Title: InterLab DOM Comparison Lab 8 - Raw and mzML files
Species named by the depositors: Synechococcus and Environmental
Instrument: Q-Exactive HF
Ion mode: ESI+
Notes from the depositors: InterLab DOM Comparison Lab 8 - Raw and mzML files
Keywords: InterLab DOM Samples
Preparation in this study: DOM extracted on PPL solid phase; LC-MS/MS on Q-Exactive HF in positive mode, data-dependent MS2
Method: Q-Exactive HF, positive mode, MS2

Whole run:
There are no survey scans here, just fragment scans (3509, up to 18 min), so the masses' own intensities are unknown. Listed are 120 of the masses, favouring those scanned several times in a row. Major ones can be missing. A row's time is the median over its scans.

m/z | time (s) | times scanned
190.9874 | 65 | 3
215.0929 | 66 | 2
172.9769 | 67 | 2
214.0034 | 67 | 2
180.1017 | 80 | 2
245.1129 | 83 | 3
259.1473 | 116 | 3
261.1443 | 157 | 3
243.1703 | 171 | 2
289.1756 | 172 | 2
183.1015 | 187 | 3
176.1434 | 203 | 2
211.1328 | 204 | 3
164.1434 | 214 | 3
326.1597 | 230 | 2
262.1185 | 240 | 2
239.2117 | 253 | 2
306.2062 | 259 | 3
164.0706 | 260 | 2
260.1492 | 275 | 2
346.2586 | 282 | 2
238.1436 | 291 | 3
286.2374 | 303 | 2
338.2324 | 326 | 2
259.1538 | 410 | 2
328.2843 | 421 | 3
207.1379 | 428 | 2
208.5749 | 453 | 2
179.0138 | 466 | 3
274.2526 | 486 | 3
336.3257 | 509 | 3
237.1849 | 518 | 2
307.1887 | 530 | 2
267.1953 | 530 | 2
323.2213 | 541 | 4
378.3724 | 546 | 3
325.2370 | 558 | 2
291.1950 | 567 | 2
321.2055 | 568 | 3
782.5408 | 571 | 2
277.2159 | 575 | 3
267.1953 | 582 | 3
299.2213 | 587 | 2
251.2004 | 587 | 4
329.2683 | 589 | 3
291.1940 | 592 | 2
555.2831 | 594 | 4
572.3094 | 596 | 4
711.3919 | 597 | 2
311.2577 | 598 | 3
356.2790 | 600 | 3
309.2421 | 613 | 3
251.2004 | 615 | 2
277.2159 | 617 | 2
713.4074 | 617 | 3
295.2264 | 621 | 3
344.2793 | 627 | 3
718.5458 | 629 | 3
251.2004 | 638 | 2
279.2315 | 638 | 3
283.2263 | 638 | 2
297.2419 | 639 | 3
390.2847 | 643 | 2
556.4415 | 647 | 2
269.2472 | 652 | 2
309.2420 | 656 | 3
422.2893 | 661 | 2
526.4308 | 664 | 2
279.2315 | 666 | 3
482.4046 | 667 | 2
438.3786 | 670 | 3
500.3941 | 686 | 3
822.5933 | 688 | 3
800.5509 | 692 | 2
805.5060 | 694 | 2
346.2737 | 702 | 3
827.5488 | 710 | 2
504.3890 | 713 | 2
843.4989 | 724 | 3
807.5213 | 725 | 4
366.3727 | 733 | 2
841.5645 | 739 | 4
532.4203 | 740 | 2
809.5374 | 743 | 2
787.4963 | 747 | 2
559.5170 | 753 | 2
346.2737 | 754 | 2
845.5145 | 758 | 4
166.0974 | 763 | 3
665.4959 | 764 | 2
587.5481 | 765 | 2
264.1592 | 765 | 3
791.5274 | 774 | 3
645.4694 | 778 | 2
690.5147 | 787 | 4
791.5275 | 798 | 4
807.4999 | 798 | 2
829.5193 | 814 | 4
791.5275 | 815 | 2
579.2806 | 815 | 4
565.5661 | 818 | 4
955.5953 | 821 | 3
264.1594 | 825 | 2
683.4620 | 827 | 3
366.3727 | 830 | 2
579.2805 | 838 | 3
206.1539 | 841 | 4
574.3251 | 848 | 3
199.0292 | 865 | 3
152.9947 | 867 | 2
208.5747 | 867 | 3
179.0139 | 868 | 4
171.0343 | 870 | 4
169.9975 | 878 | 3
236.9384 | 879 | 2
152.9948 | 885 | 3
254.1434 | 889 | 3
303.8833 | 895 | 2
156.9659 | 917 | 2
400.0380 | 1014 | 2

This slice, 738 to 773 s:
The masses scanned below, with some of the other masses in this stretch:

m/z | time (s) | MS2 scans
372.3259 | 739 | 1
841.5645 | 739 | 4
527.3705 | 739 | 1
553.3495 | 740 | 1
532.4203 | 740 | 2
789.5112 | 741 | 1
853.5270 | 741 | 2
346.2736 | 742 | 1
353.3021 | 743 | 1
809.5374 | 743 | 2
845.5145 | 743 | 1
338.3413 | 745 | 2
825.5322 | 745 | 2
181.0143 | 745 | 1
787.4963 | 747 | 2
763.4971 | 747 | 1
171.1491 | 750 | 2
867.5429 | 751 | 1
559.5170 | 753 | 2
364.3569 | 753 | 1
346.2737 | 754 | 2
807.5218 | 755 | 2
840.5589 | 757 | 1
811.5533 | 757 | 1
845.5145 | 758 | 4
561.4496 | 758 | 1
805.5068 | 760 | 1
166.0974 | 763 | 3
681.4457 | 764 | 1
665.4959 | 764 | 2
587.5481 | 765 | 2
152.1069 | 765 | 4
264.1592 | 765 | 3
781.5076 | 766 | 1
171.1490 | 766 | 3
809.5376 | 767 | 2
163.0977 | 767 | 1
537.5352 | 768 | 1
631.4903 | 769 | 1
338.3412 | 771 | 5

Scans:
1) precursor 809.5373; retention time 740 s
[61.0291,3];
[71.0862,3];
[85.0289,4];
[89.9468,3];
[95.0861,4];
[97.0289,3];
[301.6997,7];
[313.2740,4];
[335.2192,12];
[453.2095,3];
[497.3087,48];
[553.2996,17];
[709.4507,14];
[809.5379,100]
Fragments with one fitting formula: 97.0289 C5H5O2+, 95.0861 C7H11+, 85.0289 C4H5O2+. Formula: undetermined. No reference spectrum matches.

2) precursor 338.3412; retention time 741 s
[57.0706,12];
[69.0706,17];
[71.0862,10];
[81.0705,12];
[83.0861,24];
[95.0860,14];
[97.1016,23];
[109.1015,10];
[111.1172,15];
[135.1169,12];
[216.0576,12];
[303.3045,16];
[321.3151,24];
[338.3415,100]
Neutral losses: NH3 to 321.3151, H2O + NH3 to 303.3045. Peaks explained: 321.3151 C22H41O+, 83.0861 C6H11+. Likely formula C22H43NO ([M+H]+, ion C22H44NO+). Confidence 0.95. Likely class: Fatty Acyls.

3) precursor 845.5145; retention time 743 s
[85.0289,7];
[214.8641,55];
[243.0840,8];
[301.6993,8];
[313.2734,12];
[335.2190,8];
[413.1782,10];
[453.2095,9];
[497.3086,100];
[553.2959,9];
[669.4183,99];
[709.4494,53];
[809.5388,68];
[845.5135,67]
Neutral losses: HCl to 809.5388. Fragments with one fitting formula: 85.0289 C4H5O2+. Formula: undetermined. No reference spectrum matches.

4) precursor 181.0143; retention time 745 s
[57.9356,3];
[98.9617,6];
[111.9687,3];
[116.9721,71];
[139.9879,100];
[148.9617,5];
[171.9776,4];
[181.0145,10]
Likely inorganic or metal-containing ion. Confidence 0.80.

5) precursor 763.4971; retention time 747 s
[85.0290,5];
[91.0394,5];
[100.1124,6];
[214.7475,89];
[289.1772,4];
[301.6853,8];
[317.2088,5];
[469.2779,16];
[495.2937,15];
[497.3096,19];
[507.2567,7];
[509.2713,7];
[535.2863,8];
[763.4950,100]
Fragments with one fitting formula: 100.1124 C6H14N+, 91.0394 C3H7O3+, 85.0290 C4H5O2+. Formula: undetermined. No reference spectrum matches.

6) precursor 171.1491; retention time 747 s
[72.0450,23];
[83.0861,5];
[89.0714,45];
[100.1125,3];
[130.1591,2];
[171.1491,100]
Fragments: 100.1125 C6H14N+, 89.0714 C3H9N2O+, 83.0861 C6H11+, 72.0450 C3H6NO+. Likely formula C9H18N2O ([M+H]+, ion C9H19N2O+). Confidence 0.90.
Structure candidates for C9H18N2O [M+H]+, most likely first:
3-Cyclohexyl-1,1-dimethylurea, CN(C)C(=O)NC1CCCCC1 (0.28)
not listed (0.72)

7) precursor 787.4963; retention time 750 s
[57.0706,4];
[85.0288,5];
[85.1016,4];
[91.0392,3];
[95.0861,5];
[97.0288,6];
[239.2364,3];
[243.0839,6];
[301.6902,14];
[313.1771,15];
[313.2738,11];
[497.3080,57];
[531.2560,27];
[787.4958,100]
Fragments: 531.2560 C27H40NaO9+, 497.3080 C25H46NaO8+, 313.2738 C19H37O3+, 313.1771 C18H26NaO3+, 243.0839 C9H16NaO6+, 97.0288 C5H5O2+. Likely formula C43H72O11 ([M+Na]+, ion C43H72NaO11+). Confidence 0.81.

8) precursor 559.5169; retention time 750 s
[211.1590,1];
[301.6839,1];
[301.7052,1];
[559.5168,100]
Ion formula C34H68N2NaO2+; adduct and structure open. Another ion of the same compound would help confirm this.

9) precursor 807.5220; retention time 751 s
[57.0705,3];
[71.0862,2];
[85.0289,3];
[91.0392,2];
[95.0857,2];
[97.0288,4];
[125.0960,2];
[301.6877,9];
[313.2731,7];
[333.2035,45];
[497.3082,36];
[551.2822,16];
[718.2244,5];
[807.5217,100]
Best ion formula, uncertain: C43H76NaO12+. Confidence 0.69.

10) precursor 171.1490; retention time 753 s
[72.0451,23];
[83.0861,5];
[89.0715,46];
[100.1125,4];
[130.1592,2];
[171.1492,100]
Likely formula C9H18N2O ([M+H]+, ion C9H19N2O+). Confidence 0.90.
Structure candidates for C9H18N2O [M+H]+, most likely first:
3-Cyclohexyl-1,1-dimethylurea, CN(C)C(=O)NC1CCCCC1 (0.28)
not listed (0.72)

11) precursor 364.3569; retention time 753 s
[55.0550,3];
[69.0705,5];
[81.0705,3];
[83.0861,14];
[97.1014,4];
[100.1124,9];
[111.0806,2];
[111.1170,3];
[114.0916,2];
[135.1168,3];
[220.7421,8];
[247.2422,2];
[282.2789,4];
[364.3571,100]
Fragment formulas: 282.2789 C18H36NO+, 111.1170 C8H15+, 100.1124 C6H14N+, 97.1014 C7H13+, 83.0861 C6H11+, 69.0705 C5H9+. Likely formula C24H45NO ([M+H]+, ion C24H46NO+). Confidence 0.70.

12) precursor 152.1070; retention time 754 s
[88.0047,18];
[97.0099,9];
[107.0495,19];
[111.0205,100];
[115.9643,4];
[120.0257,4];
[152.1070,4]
Neutral losses: C2H7N to 107.0495. Best ion formula, uncertain: C9H14NO+. Much of the strong signal is not assigned to this ion.

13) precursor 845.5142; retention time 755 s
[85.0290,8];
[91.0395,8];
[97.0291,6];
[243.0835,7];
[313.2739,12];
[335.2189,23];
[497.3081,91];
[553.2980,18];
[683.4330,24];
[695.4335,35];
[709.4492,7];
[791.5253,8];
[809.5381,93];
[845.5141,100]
Neutral losses: HCl to 809.5381. Fragments with one fitting formula: 91.0395 C3H7O3+, 85.0290 C4H5O2+. Formula: undetermined. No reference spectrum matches.

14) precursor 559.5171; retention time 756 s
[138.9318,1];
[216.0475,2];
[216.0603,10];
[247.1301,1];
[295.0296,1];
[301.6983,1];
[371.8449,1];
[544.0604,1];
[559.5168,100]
Ion formula C34H68N2NaO2+; adduct and structure open. Another ion of the same compound would help confirm this.

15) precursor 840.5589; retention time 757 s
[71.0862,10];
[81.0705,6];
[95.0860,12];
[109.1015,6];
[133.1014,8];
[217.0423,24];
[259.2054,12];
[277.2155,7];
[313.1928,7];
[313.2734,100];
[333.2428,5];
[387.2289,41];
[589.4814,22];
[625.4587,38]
Fragments with one fitting formula: 133.1014 C10H13+, 109.1015 C8H13+, 95.0860 C7H11+. Formula: undetermined. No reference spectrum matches.

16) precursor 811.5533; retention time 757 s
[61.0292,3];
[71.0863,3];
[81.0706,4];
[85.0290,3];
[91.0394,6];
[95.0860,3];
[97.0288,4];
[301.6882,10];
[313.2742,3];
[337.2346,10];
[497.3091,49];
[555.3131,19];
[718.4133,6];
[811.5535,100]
Fragments with one fitting formula: 97.0288 C5H5O2+, 95.0860 C7H11+, 91.0394 C3H7O3+, 85.0290 C4H5O2+. Formula: undetermined. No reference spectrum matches.

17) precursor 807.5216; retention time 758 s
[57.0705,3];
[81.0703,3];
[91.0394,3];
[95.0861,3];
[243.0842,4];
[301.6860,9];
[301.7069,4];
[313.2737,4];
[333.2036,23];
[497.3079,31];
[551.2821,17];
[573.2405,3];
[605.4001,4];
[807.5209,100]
Best ion formula, uncertain: C43H76NaO12+. Confidence 0.69.

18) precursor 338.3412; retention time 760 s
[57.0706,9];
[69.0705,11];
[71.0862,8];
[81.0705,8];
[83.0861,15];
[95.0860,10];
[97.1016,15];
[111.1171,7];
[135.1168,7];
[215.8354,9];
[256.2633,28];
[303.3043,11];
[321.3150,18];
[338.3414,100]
Neutral losses: NH3 to 321.3150, H2O + NH3 to 303.3043. Peaks explained: 321.3150 C22H41O+, 256.2633 C16H34NO+, 97.1016 C7H13+, 83.0861 C6H11+. Probably FA 22:1 amide, C22H43NO, as [M+H]+. Confidence 0.88.

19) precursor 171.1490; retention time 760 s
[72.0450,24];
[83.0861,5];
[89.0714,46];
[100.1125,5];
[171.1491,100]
Peaks explained: 100.1125 C6H14N+, 89.0714 C3H9N2O+, 83.0861 C6H11+, 72.0450 C3H6NO+. Likely formula C9H18N2O ([M+H]+, ion C9H19N2O+). Confidence 0.90.
Structure candidates for C9H18N2O [M+H]+, most likely first:
3-Cyclohexyl-1,1-dimethylurea, CN(C)C(=O)NC1CCCCC1 (0.28)
not listed (0.72)

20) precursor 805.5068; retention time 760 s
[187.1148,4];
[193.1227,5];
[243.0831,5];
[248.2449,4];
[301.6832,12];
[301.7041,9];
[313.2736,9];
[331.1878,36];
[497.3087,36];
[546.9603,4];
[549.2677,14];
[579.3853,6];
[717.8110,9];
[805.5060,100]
Likely formula C43H74O12 ([M+Na]+, ion C43H74NaO12+). A better scan would help confirm this. Confidence 0.87.

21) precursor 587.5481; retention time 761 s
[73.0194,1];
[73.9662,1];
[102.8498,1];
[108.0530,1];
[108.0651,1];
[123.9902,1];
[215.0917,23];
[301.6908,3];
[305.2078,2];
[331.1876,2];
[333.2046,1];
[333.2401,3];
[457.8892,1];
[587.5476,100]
Ion formula C36H72N2NaO2+; adduct and structure open. Another ion of the same compound would help confirm this.

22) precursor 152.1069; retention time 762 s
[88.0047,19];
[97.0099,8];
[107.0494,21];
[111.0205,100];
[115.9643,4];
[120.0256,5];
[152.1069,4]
Neutral losses: C2H7N to 107.0494. Best ion formula, uncertain: C9H14NO+. Much of the strong signal is not assigned to this ion.

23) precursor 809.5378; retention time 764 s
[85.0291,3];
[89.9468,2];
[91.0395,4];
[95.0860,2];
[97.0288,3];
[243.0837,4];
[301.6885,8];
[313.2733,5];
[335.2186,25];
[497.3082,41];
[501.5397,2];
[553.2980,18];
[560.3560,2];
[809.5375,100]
Fragments with one fitting formula: 97.0288 C5H5O2+, 95.0860 C7H11+, 91.0395 C3H7O3+. Formula: undetermined. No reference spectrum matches.

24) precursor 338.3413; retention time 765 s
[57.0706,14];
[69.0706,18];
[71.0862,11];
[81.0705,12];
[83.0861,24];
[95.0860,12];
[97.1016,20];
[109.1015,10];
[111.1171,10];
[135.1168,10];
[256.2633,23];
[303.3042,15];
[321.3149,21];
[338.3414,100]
Neutral losses: NH3 to 321.3149, H2O + NH3 to 303.3042. Assigned product ions: 256.2633 C16H34NO+, 83.0861 C6H11+. A weak lead: FA 22:1 amide, C22H43NO, [M+H]+. Confidence 0.53.

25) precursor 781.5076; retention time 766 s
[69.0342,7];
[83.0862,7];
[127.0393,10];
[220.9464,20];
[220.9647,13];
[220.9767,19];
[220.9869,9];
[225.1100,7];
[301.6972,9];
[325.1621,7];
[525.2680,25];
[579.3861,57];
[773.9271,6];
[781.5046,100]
Fragments with one fitting formula: 127.0393 C6H7O3+. Formula: undetermined. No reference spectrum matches.

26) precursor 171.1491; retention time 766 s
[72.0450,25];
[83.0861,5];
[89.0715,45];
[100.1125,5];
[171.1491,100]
Peaks explained: 100.1125 C6H14N+, 89.0715 C3H9N2O+, 83.0861 C6H11+, 72.0450 C3H6NO+. Likely formula C9H18N2O ([M+H]+, ion C9H19N2O+). Confidence 0.90.
Structure candidates for C9H18N2O [M+H]+, most likely first:
3-Cyclohexyl-1,1-dimethylurea, CN(C)C(=O)NC1CCCCC1 (0.28)
not listed (0.72)

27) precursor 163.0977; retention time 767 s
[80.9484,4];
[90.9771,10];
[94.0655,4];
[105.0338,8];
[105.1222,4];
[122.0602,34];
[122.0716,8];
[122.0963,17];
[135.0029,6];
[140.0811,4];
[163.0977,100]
Fragments with one fitting formula: 122.0963 C8H12N+, 122.0716 C6H8N3+, 122.0602 C7H8NO+, 94.0655 C6H8N+. Formula: undetermined. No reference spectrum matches.

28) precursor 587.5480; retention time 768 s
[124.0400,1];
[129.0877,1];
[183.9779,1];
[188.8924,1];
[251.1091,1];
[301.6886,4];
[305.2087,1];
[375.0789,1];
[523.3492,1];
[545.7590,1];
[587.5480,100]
Ion formula C36H72N2NaO2+; adduct and structure open. Another ion of the same compound would help confirm this.

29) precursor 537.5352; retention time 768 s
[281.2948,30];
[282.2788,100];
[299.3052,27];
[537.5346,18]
Fragment formulas: 282.2788 C18H36NO+, 281.2948 C18H37N2+. Likely N-[2-(hexadecanoylamino)ethyl]hexadecanamide, CCCCCCCCCCCCCCCC(=O)NCCNC(=O)CCCCCCCCCCCCCCC or a close isomer (C34H68N2O2, [M+H]+). Confidence 0.72. Likely class: Fatty Acyls.

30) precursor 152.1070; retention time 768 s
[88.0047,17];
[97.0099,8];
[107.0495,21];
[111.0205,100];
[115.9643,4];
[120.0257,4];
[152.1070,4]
Neutral losses: C2H7N to 107.0495. Best ion formula, uncertain: C9H14NO+. Much of the strong signal is not assigned to this ion.

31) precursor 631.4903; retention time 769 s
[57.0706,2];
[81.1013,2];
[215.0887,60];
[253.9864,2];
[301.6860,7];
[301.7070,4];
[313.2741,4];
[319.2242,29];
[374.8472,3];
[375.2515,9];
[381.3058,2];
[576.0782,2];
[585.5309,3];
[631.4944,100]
Fragments: 375.2515 C21H36NaO4+, 319.2242 C18H32NaO3+, 313.2741 C19H37O3+, 215.0887 C8H16NaO5+. Best ion formula, uncertain: C37H68NaO6+.

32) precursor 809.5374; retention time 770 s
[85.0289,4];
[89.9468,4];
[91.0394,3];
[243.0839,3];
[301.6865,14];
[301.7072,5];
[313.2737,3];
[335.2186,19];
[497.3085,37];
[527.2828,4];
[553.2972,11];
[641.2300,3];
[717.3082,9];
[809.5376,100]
Fragments with one fitting formula: 91.0394 C3H7O3+, 85.0289 C4H5O2+. Formula: undetermined. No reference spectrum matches.

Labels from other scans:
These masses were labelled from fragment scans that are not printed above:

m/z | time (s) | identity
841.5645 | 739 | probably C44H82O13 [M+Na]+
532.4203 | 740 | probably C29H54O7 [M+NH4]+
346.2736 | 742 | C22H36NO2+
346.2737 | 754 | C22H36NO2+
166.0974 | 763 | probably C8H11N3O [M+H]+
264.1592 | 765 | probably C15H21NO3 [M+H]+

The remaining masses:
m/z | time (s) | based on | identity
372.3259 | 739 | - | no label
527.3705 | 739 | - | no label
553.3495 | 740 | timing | probably [M+K]+ of the molecule that gives 532.4203 (C29H54O7)
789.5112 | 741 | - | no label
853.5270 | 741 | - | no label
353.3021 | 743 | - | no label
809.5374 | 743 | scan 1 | no label
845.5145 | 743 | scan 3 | no label
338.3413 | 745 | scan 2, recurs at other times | probably C22H43NO [M+H]+ (perhaps background, or a peak's tail)
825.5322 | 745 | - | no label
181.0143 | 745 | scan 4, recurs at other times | probably an inorganic or metal-containing ion (perhaps background, or a peak's tail)
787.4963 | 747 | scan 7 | probably C43H72O11 [M+Na]+
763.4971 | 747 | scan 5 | no label
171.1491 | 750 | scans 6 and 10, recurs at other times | probably C9H18N2O [M+H]+ (perhaps background, or a peak's tail)
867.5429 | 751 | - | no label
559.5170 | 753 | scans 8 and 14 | probably C34H68N2NaO2+
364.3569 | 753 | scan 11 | probably C24H45NO [M+H]+
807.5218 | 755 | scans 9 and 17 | tentatively C43H76NaO12+
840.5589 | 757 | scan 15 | no label
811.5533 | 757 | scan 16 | no label
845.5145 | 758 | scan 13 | no label
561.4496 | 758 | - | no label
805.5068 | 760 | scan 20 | probably C43H74O12 [M+Na]+
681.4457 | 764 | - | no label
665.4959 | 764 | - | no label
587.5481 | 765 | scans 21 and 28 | probably C36H72N2NaO2+
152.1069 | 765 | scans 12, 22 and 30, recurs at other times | tentatively C9H14NO+ (the spectrum may be mixed) (perhaps background, or a peak's tail)
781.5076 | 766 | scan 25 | no label
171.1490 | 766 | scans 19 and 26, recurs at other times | probably C9H18N2O [M+H]+ (perhaps background, or a peak's tail)
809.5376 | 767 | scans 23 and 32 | no label
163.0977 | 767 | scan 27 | no label
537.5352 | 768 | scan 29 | likely N-[2-(hexadecanoylamino)ethyl]hexadecanamide or an isomer, C34H68N2O2 [M+H]+, usually a lab contaminant
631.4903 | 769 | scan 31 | tentatively C37H68NaO6+
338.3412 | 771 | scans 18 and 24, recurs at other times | likely FA 22:1 amide, C22H43NO [M+H]+, usually a lab contaminant (perhaps background, or a peak's tail)

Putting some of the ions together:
- At 740 s, 2 masses probably come from one molecule, C29H54O7: 532.4203 [M+NH4]+ and 553.3495 [M+K]+.